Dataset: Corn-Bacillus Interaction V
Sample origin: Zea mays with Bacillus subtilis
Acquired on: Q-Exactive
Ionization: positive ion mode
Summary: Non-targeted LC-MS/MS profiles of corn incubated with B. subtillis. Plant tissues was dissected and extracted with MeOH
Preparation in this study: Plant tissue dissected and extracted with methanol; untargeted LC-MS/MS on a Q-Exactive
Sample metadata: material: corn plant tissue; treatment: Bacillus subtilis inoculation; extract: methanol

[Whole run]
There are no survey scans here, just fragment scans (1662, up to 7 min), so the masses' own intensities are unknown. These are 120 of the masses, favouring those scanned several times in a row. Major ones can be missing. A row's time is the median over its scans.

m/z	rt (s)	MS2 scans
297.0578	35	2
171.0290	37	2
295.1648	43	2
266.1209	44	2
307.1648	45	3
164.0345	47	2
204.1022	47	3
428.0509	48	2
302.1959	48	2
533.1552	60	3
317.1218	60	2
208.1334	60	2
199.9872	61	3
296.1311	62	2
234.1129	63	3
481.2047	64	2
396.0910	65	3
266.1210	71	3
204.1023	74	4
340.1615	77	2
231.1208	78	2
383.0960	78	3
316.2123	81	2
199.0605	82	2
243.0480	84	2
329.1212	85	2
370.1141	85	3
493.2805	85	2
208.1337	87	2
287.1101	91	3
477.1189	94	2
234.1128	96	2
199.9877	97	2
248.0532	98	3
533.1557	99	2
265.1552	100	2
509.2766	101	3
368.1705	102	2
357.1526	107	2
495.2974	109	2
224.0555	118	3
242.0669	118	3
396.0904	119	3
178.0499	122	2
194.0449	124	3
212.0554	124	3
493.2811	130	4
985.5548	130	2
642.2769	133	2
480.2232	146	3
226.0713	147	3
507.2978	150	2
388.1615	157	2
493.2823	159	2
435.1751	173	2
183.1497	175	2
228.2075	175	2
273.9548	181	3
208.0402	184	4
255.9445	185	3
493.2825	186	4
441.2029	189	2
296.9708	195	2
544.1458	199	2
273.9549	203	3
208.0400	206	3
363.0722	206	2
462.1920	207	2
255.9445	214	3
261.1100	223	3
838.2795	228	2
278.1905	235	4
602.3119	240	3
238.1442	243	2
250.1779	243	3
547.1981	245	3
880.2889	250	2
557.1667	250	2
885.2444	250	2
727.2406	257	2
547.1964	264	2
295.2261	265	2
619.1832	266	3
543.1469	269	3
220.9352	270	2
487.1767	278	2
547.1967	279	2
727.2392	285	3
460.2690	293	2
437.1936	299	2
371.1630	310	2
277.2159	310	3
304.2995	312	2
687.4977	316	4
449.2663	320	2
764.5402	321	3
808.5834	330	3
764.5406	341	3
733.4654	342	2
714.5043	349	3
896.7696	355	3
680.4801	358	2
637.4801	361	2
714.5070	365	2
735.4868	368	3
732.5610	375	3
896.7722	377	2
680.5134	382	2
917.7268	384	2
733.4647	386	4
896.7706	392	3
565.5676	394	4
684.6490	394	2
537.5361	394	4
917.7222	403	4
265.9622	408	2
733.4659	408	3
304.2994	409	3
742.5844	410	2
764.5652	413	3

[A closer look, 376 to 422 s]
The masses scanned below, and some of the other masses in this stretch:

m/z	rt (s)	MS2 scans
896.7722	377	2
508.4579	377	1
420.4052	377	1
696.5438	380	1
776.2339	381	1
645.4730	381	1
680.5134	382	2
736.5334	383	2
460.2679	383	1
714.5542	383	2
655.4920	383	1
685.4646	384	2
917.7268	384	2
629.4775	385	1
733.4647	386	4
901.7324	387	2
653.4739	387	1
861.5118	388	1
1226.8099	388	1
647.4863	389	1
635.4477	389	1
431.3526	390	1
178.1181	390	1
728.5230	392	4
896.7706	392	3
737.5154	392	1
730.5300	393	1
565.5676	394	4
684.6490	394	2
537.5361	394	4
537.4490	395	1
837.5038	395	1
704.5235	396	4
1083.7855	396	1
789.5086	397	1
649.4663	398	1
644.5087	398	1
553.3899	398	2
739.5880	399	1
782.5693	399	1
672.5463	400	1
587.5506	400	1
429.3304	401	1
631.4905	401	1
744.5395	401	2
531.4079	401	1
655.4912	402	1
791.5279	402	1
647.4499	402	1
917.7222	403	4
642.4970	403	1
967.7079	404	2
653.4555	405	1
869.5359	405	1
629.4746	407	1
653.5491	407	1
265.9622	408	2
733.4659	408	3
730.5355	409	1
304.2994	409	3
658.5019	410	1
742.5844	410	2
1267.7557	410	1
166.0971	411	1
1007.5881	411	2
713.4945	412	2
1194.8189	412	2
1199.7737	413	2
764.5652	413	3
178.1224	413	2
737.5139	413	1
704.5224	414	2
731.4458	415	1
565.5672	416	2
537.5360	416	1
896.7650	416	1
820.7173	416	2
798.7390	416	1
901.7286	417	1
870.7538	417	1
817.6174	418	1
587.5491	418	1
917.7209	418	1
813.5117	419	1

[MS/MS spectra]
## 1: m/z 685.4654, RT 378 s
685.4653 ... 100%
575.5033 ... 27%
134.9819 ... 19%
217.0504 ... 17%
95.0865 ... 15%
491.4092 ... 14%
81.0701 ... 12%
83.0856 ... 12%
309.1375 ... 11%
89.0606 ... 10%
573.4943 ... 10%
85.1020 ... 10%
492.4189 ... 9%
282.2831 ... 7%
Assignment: Ion formula probably C39H66NaO8+.
Fragment ions: 81.0701 C6H9+; 83.0856 C6H11+; 85.1020 C6H13+; 95.0865 C7H11+; 217.0504 C12H9O4+; 492.4189 C31H56O4+•; 685.4653 precursor

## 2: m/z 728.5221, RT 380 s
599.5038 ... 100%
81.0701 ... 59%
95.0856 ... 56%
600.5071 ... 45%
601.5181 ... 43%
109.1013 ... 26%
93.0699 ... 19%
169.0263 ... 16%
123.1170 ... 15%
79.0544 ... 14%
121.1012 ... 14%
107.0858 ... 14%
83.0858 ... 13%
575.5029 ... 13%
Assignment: Likely CCCCCC=CCC=CCCCCCCCC(=O)OCC(COP(=O)(O)OC)OC(=O)CCCCCCCC=CCC=CCCCCC or a close isomer (C40H71O8P, [M+NH4]+).
Fragment ions: 79.0544 C6H7+; 81.0701 C6H9+; 83.0858 C6H11+; 93.0699 C7H9+; 95.0856 C7H11+; 107.0858 C8H11+; 109.1013 C8H13+; 121.1012 C9H13+; 123.1170 C9H15+; 169.0263 C4H10O5P+; 575.5029 C37H67O4+; 599.5038 C39H67O4+; 601.5181 C39H69O4+

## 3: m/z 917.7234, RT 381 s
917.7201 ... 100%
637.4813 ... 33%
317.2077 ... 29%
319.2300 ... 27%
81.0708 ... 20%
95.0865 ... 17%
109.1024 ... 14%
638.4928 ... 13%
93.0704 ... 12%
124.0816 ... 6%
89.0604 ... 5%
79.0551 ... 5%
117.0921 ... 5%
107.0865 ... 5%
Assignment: Ion formula probably C57H98NaO7+.
Fragment ions: 79.0551 C6H7+; 81.0708 C6H9+; 93.0704 C7H9+; 95.0865 C7H11+; 107.0865 C8H11+; 317.2077 C18H30NaO3+; 638.4928 C41H66O5+•; 917.7201 precursor

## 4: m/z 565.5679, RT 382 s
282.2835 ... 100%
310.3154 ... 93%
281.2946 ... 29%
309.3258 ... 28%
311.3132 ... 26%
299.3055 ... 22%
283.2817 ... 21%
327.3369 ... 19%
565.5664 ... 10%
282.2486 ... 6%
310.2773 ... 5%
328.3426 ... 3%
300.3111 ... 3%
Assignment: Ion formula probably C36H73N2O2+. A better scan would help confirm this. Much of the strong signal is not assigned to this ion.

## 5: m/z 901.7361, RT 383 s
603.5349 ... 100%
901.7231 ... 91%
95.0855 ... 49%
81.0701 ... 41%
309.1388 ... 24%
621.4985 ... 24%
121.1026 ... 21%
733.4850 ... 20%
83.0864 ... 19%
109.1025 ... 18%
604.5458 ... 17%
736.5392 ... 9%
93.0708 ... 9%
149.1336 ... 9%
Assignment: Tentatively the lipid PE 46:2 (C51H98NO8P, [M+NH4]+).
Fragment ions: 81.0701 C6H9+; 83.0864 C6H11+; 93.0708 C7H9+; 95.0855 C7H11+; 603.5349 C39H71O4+; 621.4985 C33H70N2O6P+

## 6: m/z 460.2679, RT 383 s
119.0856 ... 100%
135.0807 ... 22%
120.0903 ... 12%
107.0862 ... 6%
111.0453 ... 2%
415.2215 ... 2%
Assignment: Low-mass fragments fit 119.0856 C9H11+, 107.0862 C8H11+.

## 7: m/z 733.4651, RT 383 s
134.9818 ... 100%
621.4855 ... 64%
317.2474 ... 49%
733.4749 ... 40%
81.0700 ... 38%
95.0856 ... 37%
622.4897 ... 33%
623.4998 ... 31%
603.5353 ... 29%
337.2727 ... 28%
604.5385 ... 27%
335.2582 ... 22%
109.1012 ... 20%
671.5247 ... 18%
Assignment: Low-mass fragments fit 109.1012 C8H13+, 95.0856 C7H11+, 81.0700 C6H9+.

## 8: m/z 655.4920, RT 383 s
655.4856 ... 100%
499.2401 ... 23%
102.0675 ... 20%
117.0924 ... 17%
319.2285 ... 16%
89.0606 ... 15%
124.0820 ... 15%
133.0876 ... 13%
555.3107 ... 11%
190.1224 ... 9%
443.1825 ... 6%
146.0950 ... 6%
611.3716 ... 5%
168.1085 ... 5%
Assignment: Low-mass fragments fit 89.0606 C4H9O2+. Possible markers: 89.0606 (polyethylene glycol unit).

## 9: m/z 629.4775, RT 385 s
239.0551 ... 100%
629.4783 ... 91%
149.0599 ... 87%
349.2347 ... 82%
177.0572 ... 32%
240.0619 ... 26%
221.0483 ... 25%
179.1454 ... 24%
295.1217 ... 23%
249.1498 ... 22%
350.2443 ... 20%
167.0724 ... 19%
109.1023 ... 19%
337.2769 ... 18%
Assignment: Ion formula probably C37H66NaO6+. A better scan would help confirm this.

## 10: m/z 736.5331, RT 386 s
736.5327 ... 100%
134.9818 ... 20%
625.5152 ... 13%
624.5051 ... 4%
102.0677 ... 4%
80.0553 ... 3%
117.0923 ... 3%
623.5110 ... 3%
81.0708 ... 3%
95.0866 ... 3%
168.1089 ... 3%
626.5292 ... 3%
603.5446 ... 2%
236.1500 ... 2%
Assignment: Ion formula probably C40H75NNaO9+. A better scan would help confirm this.

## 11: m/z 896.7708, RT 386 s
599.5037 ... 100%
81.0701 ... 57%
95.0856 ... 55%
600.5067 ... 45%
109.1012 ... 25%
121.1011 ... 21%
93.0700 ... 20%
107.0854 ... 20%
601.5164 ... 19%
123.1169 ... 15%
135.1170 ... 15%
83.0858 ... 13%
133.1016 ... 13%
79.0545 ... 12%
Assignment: triacylglycerol; TG 54:6; C57H98O6; [M+NH4]+.
Fragment ions: 79.0545 C6H7+; 81.0701 C6H9+; 83.0858 C6H11+; 93.0700 C7H9+; 95.0856 C7H11+; 107.0854 C8H11+; 109.1012 C8H13+; 121.1011 C9H13+; 123.1169 C9H15+; 133.1016 C10H13+; 135.1170 C10H15+; 599.5037 C39H67O4+; 601.5164 C39H69O4+

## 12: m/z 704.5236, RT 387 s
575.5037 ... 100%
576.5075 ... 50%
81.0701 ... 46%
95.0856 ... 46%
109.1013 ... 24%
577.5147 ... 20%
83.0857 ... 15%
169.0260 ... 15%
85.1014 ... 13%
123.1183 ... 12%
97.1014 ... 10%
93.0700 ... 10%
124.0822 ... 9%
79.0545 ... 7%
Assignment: Likely formula C38H71O8P ([M+NH4]+, ion C38H75NO8P+).
Fragment ions: 79.0545 C6H7+; 81.0701 C6H9+; 83.0857 C6H11+; 85.1014 C6H13+; 93.0700 C7H9+; 95.0856 C7H11+; 97.1014 C7H13+; 109.1013 C8H13+; 169.0260 C4H10O5P+; 575.5037 C37H67O4+

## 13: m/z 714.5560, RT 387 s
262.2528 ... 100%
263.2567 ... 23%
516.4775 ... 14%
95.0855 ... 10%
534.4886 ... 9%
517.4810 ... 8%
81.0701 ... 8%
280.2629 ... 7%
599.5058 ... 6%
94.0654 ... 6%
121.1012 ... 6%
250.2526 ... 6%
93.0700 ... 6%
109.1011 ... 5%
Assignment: Tentatively the lipid HexCer 34:2;O3 (C40H75NO9, [M+H]+).
Fragment ions: 81.0701 C6H9+; 93.0700 C7H9+; 94.0654 C6H8N+; 95.0855 C7H11+; 109.1011 C8H13+; 121.1012 C9H13+; 250.2526 C17H32N+; 262.2528 C18H32N+; 280.2629 C18H34NO+; 516.4775 C34H62NO2+; 517.4810 C31H65O5+; 534.4886 C34H64NO3+; 599.5058 C39H67O4+

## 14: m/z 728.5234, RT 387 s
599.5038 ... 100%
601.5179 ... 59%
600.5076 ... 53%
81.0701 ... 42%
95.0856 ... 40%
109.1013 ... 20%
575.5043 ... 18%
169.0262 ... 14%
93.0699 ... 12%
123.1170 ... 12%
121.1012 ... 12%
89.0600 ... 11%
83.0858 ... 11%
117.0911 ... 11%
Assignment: Ion formula probably C40H75NO8P+.
Fragment ions: 81.0701 C6H9+; 83.0858 C6H11+; 93.0699 C7H9+; 95.0856 C7H11+; 109.1013 C8H13+; 117.0911 C6H13O2+; 121.1012 C9H13+; 123.1170 C9H15+; 169.0262 C4H10O5P+; 575.5043 C37H67O4+; 599.5038 C39H67O4+; 601.5179 C39H69O4+

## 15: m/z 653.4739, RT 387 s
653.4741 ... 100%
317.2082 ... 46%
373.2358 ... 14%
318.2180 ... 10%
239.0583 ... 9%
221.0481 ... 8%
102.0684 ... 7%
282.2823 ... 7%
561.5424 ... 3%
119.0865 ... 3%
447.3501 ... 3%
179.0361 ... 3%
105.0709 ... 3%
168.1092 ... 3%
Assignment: Ion formula probably C39H66NaO6+.
Fragment ions: 105.0709 C8H9+; 119.0865 C9H11+; 317.2082 C18H30NaO3+; 653.4741 precursor

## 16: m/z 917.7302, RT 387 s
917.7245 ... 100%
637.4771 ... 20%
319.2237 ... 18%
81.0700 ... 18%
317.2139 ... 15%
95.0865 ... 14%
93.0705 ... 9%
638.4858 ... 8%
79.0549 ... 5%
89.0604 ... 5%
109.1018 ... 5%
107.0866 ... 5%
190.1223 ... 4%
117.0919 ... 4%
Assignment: Low-mass fragments fit 117.0919 C6H13O2+, 109.1018 C8H13+, 107.0866 C8H11+, 95.0865 C7H11+, 93.0705 C7H9+, 89.0604 C4H9O2+, 81.0700 C6H9+, 79.0549 C6H7+. Possible markers: 89.0604 (polyethylene glycol unit).

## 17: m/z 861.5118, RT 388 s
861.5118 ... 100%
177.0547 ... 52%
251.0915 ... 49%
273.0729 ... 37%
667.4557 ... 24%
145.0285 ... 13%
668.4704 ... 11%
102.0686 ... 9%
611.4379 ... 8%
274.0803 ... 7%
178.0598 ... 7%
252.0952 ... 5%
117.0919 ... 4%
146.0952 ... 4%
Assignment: Low-mass fragments fit 117.0919 C6H13O2+.

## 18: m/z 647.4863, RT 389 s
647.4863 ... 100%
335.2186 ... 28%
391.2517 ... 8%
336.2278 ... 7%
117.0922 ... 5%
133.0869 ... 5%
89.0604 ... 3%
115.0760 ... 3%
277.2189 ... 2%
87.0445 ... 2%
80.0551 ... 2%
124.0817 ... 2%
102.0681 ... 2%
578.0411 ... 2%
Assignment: Ion formula probably C37H68NaO7+.
Fragment ions: 87.0445 C4H7O2+; 115.0760 C6H11O2+; 335.2186 C18H32NaO4+; 647.4863 precursor

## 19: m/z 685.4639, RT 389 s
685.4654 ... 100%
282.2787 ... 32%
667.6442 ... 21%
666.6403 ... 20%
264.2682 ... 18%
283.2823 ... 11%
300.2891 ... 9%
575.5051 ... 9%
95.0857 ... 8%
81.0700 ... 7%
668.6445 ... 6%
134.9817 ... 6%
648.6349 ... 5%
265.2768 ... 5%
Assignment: Low-mass fragments fit 95.0857 C7H11+, 81.0700 C6H9+.

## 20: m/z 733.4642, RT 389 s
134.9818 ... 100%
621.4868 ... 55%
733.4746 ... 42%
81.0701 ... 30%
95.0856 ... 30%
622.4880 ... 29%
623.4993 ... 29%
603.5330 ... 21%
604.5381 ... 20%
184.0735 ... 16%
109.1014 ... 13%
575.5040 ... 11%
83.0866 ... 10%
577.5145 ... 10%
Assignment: Low-mass fragments fit 109.1014 C8H13+, 95.0856 C7H11+, 83.0866 C6H11+, 81.0701 C6H9+.

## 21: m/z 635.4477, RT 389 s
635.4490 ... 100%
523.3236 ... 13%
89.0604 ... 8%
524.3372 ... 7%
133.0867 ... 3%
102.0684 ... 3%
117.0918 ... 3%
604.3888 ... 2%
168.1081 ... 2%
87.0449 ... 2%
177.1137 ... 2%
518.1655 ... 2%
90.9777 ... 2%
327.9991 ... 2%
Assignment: Likely formula C35H64O8 ([M+Na]+, ion C35H64NaO8+). A better scan would help confirm this.
Fragment ions: 87.0449 C4H7O2+; 117.0918 C6H13O2+; 523.3236 C27H48NaO8+; 635.4490 precursor

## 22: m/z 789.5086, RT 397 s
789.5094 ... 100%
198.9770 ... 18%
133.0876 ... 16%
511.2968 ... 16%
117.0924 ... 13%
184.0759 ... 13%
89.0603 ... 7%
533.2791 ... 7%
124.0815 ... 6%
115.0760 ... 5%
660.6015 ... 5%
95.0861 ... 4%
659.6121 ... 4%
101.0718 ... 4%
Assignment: Low-mass fragments fit 115.0760 C6H11O2+, 101.0718 C4H9N2O+, 95.0861 C7H11+, 89.0603 C4H9O2+. Possible markers: 89.0603 (polyethylene glycol unit).

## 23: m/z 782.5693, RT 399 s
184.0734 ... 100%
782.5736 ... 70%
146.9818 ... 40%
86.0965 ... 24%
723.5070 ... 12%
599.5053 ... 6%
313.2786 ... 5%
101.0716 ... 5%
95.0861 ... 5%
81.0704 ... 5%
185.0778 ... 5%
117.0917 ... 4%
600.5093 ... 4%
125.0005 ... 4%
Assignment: Low-mass fragments fit 86.0965 C5H12N+. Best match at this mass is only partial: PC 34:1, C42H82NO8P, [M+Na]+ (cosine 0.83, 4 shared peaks).

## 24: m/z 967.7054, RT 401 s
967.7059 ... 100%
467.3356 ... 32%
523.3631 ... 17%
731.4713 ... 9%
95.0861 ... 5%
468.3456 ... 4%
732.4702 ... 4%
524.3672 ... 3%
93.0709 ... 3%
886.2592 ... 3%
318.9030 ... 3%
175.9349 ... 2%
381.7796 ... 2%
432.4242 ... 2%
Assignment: Low-mass fragments fit 95.0861 C7H11+, 93.0709 C7H9+.

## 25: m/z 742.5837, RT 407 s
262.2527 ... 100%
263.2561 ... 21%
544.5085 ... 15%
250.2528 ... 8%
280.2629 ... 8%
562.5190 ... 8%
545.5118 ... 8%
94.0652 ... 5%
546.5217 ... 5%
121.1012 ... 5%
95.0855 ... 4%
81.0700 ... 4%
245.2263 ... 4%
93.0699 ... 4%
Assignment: Lipid HexCer 36:2;O3 (C42H79NO9, [M+H]+); chains and positions are not fixed.
Fragment ions: 81.0700 C6H9+; 94.0652 C6H8N+; 95.0855 C7H11+; 121.1012 C9H13+; 245.2263 C18H29+; 250.2528 C17H32N+; 262.2527 C18H32N+; 280.2629 C18H34NO+; 544.5085 C36H66NO2+; 546.5217 C36H68NO2+; 562.5190 C36H68NO3+

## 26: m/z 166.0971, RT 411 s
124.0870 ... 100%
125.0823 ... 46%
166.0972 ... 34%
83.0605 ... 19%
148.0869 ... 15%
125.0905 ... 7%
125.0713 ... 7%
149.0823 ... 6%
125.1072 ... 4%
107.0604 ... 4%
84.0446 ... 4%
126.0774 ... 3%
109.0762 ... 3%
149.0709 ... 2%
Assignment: Likely formula C8H11N3O ([M+H]+, ion C8H12N3O+).
Possible structures for C8H11N3O [M+H]+ (probability): N-(2,5-dimethylpyrimidin-4-yl)acetamide, CC(=O)Nc1nc(C)ncc1C (in silico) (0.09); CC(=O)Nc1cnc(C)nc1C (in silico) (0.04); CC(=O)Nc1nc(C)cnc1C (in silico) (0.04); none of these (0.83)
Fragment ions: 83.0605 C4H7N2+ (C4H5NO lost); 84.0446 C4H6NO+ (C4H6N2 lost); 107.0604 C6H7N2+ (C2H5NO lost); 124.0870 C6H10N3+ (C2H2O lost); 125.0713 C6H9N2O+ (C2H3N lost); 148.0869 C8H10N3+ (H2O lost); 166.0972 precursor

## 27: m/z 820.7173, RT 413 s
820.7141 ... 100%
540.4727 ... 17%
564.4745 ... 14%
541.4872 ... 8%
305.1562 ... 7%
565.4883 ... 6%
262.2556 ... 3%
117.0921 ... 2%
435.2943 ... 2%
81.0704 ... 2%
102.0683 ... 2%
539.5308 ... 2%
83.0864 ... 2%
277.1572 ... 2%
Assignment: Low-mass fragments fit 117.0921 C6H13O2+, 83.0864 C6H11+, 81.0704 C6H9+.

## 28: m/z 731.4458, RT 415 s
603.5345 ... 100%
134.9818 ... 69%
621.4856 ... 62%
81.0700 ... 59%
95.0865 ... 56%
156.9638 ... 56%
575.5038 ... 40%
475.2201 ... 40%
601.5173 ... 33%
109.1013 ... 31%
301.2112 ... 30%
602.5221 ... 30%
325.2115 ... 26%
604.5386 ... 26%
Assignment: Low-mass fragments fit 109.1013 C8H13+, 95.0865 C7H11+, 81.0700 C6H9+.

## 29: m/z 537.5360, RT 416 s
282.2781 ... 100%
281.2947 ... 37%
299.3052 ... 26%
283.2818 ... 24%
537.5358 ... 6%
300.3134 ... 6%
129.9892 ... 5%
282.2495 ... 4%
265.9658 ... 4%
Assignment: [M+H]+ of C34H68N2O2; a weak lead is N-[2-(hexadecanoylamino)ethyl]hexadecanamide, CCCCCCCCCCCCCCCC(=O)NCCNC(=O)CCCCCCCCCCCCCCC or something close to it. Likely class: Fatty Acyls.
Fragment ions: 281.2947 C18H37N2+; 282.2781 C18H36NO+; 299.3052 C18H39N2O+; 537.5358 precursor

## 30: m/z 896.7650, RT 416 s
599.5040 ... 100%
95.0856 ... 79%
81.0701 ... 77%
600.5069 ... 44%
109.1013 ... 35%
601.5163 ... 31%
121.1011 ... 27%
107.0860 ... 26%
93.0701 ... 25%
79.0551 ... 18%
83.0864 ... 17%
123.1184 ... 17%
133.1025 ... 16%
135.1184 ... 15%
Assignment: Likely formula C57H98O6 ([M+NH4]+, ion C57H102NO6+). A better scan would help confirm this.
Fragment ions: 79.0551 C6H7+; 81.0701 C6H9+; 83.0864 C6H11+; 93.0701 C7H9+; 95.0856 C7H11+; 107.0860 C8H11+; 109.1013 C8H13+; 121.1011 C9H13+; 599.5040 C39H67O4+; 601.5163 C39H69O4+

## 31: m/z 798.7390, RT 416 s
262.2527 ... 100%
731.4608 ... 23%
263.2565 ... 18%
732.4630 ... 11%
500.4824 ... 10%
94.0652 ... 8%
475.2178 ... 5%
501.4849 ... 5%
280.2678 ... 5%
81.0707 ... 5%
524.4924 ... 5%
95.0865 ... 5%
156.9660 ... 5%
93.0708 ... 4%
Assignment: Low-mass fragments fit 94.0652 C6H8N+, 81.0707 C6H9+.

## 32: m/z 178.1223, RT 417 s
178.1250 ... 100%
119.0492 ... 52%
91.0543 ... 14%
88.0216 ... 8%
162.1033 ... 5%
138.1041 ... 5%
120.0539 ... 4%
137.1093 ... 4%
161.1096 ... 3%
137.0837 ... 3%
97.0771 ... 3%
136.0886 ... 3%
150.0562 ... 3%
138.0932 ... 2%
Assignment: Mass differences fit C3H9N to 119.0492. Low-mass fragments fit 91.0543 C7H7+. Possible markers: 91.0543 (benzyl or tropylium). Candidate ion formulas, none certain: C11H16NO+, score 0.42.

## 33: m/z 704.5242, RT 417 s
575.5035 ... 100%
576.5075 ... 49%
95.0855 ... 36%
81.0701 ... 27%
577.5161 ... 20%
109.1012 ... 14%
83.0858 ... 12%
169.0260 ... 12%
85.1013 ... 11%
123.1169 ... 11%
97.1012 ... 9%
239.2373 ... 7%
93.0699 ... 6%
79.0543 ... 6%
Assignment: [M+NH4]+ of C38H71O8P; a weak lead is CCCCCC=CCC=CCCCCCCCC(=O)OC(COC(=O)CCCCCCCCCCCCCCC)COP(=O)(O)OC or something close to it. Likely class: Glycerophospholipids.
Fragment ions: 79.0543 C6H7+; 81.0701 C6H9+; 83.0858 C6H11+; 85.1013 C6H13+; 93.0699 C7H9+; 95.0855 C7H11+; 97.1012 C7H13+; 109.1012 C8H13+; 123.1169 C9H15+; 169.0260 C4H10O5P+; 239.2373 C16H31O+; 575.5035 C37H67O4+; 577.5161 C37H69O4+

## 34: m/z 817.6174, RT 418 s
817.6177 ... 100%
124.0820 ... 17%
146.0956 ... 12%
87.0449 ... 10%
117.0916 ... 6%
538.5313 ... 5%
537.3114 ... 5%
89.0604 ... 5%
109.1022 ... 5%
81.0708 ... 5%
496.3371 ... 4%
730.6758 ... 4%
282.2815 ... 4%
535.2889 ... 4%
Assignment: Low-mass fragments fit 146.0956 C10H12N+, 117.0916 C6H13O2+, 109.1022 C8H13+, 89.0604 C4H9O2+, 87.0449 C4H7O2+, 81.0708 C6H9+. Possible markers: 89.0604 (polyethylene glycol unit).

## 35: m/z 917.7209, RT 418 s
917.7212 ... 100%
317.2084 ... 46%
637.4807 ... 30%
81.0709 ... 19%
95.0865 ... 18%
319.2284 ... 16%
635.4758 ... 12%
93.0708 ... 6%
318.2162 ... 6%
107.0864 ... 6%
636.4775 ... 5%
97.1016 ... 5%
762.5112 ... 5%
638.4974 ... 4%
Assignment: Ion formula probably C57H98NaO7+.
Fragment ions: 81.0709 C6H9+; 93.0708 C7H9+; 95.0865 C7H11+; 97.1016 C7H13+; 107.0864 C8H11+; 317.2084 C18H30NaO3+; 319.2284 C20H31O3+; 917.7212 precursor

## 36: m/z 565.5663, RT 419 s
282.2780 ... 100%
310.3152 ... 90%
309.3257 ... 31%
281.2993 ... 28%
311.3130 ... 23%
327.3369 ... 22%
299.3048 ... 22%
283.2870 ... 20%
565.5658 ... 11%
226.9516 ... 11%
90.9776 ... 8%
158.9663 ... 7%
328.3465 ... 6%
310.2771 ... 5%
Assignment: Likely N-[2-(hexadecanoylamino)ethyl]octadecanamide, CCCCCCCCCCCCCCCCCC(=O)NCCNC(=O)CCCCCCCCCCCCCCC or a close isomer (C36H72N2O2, [M+H]+). A better scan would help confirm this.
Fragment ions: 282.2780 C18H36NO+; 299.3048 C18H39N2O+; 309.3257 C20H41N2+; 327.3369 C20H43N2O+; 565.5658 precursor

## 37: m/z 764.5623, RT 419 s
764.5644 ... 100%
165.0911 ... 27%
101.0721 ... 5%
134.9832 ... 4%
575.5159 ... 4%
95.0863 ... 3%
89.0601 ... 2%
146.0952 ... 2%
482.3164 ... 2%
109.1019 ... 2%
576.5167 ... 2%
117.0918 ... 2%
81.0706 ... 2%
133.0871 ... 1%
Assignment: This mass peaks at the same time as that of scan 25, and together they fit one molecule, C42H79NO9, as [M+H]+ there and [M+Na]+ here. So this ion is probably C42H79NNaO9+.
Fragment ions: 81.0706 C6H9+; 95.0863 C7H11+; 109.1019 C8H13+; 117.0918 C6H13O2+; 165.0911 C10H13O2+; 764.5644 precursor

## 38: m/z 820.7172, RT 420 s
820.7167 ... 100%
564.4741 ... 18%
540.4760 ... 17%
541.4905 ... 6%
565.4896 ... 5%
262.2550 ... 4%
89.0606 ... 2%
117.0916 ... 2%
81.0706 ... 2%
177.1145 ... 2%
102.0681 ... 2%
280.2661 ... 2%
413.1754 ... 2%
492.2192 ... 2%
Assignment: Low-mass fragments fit 117.0916 C6H13O2+, 89.0606 C4H9O2+, 81.0706 C6H9+.

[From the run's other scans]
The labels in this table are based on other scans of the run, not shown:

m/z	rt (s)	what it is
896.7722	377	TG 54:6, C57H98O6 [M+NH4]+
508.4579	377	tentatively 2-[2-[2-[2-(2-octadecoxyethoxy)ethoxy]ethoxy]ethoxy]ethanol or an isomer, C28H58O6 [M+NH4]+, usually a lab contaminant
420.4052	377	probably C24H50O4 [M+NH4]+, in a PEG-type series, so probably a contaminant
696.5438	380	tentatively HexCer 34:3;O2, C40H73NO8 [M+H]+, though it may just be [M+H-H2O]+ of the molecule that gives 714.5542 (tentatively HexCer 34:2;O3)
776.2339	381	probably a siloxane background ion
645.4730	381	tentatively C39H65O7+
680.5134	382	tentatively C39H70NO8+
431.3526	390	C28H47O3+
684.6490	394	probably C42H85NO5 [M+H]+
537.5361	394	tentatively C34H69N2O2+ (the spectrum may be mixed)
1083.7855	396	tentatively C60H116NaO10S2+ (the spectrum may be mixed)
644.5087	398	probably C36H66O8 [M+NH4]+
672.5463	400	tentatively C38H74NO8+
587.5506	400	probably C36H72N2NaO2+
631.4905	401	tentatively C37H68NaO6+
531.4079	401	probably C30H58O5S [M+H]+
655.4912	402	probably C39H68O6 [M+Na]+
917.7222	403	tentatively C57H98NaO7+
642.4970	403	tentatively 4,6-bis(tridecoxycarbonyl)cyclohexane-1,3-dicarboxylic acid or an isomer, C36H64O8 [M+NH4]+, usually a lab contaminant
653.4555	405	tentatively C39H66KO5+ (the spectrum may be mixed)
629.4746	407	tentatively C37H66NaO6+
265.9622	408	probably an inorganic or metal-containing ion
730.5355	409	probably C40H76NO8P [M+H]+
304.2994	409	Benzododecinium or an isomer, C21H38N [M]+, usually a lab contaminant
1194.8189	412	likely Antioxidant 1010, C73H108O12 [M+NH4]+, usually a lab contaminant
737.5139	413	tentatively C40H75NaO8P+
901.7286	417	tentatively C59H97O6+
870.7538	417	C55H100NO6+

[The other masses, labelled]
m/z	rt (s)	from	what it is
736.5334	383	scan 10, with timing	probably [M+Na]+ of the molecule that gives 714.5542 (tentatively HexCer 34:2;O3)
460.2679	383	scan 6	no label
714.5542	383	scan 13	tentatively HexCer 34:2;O3, C40H75NO9 [M+H]+
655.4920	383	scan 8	no label
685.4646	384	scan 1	tentatively C39H66NaO8+
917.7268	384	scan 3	tentatively C57H98NaO7+
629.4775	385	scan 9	tentatively C37H66NaO6+
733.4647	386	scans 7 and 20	no label
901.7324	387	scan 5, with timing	tentatively PE 46:2, C51H98NO8P [M+NH4]+, though it may just be [M+Na]+ of the molecule that gives 896.7706 (TG 54:6)
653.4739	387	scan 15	tentatively C39H66NaO6+
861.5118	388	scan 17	no label
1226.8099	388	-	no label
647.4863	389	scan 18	tentatively C37H68NaO7+
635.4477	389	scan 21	probably C35H64O8 [M+Na]+
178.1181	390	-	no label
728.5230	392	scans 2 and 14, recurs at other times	likely CCCCCC=CCC=CCCCCCCCC(=O)OCC(COP(=O)(O)OC)OC(=O)CCCCCCCC=CCC=CCCCCC or an isomer, C40H71O8P [M+NH4]+ (perhaps background, or a peak's tail)
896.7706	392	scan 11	TG 54:6, C57H98O6 [M+NH4]+
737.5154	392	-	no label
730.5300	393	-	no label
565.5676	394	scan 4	tentatively C36H73N2O2+ (the spectrum may be mixed)
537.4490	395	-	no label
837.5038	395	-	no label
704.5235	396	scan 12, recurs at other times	probably C38H71O8P [M+NH4]+ (perhaps background, or a peak's tail)
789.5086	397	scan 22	no label
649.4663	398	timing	probably [M+Na]+ of the molecule that gives 644.5087 (C36H66O8)
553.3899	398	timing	probably [M+Na]+ of the molecule that gives 531.4079 (C30H58O5S)
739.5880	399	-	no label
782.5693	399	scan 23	no label
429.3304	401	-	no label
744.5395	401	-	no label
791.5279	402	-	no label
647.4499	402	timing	probably [M+Na]+ of the molecule that gives 642.4970 (C36H64O8), usually a lab contaminant
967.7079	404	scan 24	no label
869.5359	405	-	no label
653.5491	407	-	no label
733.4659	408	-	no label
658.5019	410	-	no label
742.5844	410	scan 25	HexCer 36:2;O3, C42H79NO9 [M+H]+
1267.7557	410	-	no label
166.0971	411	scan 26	probably C8H11N3O [M+H]+
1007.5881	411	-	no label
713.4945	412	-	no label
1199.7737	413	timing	probably [M+Na]+ of the molecule that gives 1194.8189 (likely Antioxidant 1010), usually a lab contaminant
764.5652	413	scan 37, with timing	probably [M+Na]+ of the molecule that gives 742.5844 (HexCer 36:2;O3)
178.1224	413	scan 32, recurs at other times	no label (perhaps background, or a peak's tail)
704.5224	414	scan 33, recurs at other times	tentatively CCCCCC=CCC=CCCCCCCCC(=O)OC(COC(=O)CCCCCCCCCCCCCCC)COP(=O)(O)OC or an isomer, C38H71O8P [M+NH4]+ (perhaps background, or a peak's tail)
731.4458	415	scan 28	no label
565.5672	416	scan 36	likely N-[2-(hexadecanoylamino)ethyl]octadecanamide or an isomer, C36H72N2O2 [M+H]+, usually a lab contaminant
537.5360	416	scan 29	tentatively N-[2-(hexadecanoylamino)ethyl]hexadecanamide or an isomer, C34H68N2O2 [M+H]+, usually a lab contaminant
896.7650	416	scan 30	probably C57H98O6 [M+NH4]+
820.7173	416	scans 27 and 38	no label
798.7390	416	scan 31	no label
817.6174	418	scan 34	no label
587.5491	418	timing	probably [M+Na]+ of the molecule that gives 565.5672 (likely N-[2-(hexadecanoylamino)ethyl]octadecanamide or an isomer), usually a lab contaminant
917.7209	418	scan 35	tentatively C57H98NaO7+
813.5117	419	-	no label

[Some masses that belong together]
- At 383 s, 2 masses probably come from one molecule, tentatively HexCer 34:2;O3 (C40H75NO9): 714.5542 [M+H]+ and 736.5334 [M+Na]+.
- At 398 s, 2 masses probably come from one molecule, C36H66O8: 644.5087 [M+NH4]+ and 649.4663 [M+Na]+.
- At 401 s, 2 masses probably come from one molecule, C30H58O5S: 531.4079 [M+H]+ and 553.3899 [M+Na]+.
- At 403 s, 2 masses probably come from one molecule, tentatively 4,6-bis(tridecoxycarbonyl)cyclohexane-1,3-dicarboxylic acid or an isomer (C36H64O8), usually a lab contaminant: 642.4970 [M+NH4]+ and 647.4499 [M+Na]+.
- At 410 s, 2 masses probably come from one molecule, HexCer 36:2;O3 (C42H79NO9): 742.5844 [M+H]+ and 764.5652 [M+Na]+.
- At 412 s, 2 masses probably come from one molecule, likely Antioxidant 1010 (C73H108O12), usually a lab contaminant: 1194.8189 [M+NH4]+ and 1199.7737 [M+Na]+.
- At 416 s, 2 masses probably come from one molecule, likely N-[2-(hexadecanoylamino)ethyl]octadecanamide or an isomer (C36H72N2O2), usually a lab contaminant: 565.5672 [M+H]+ and 587.5491 [M+Na]+.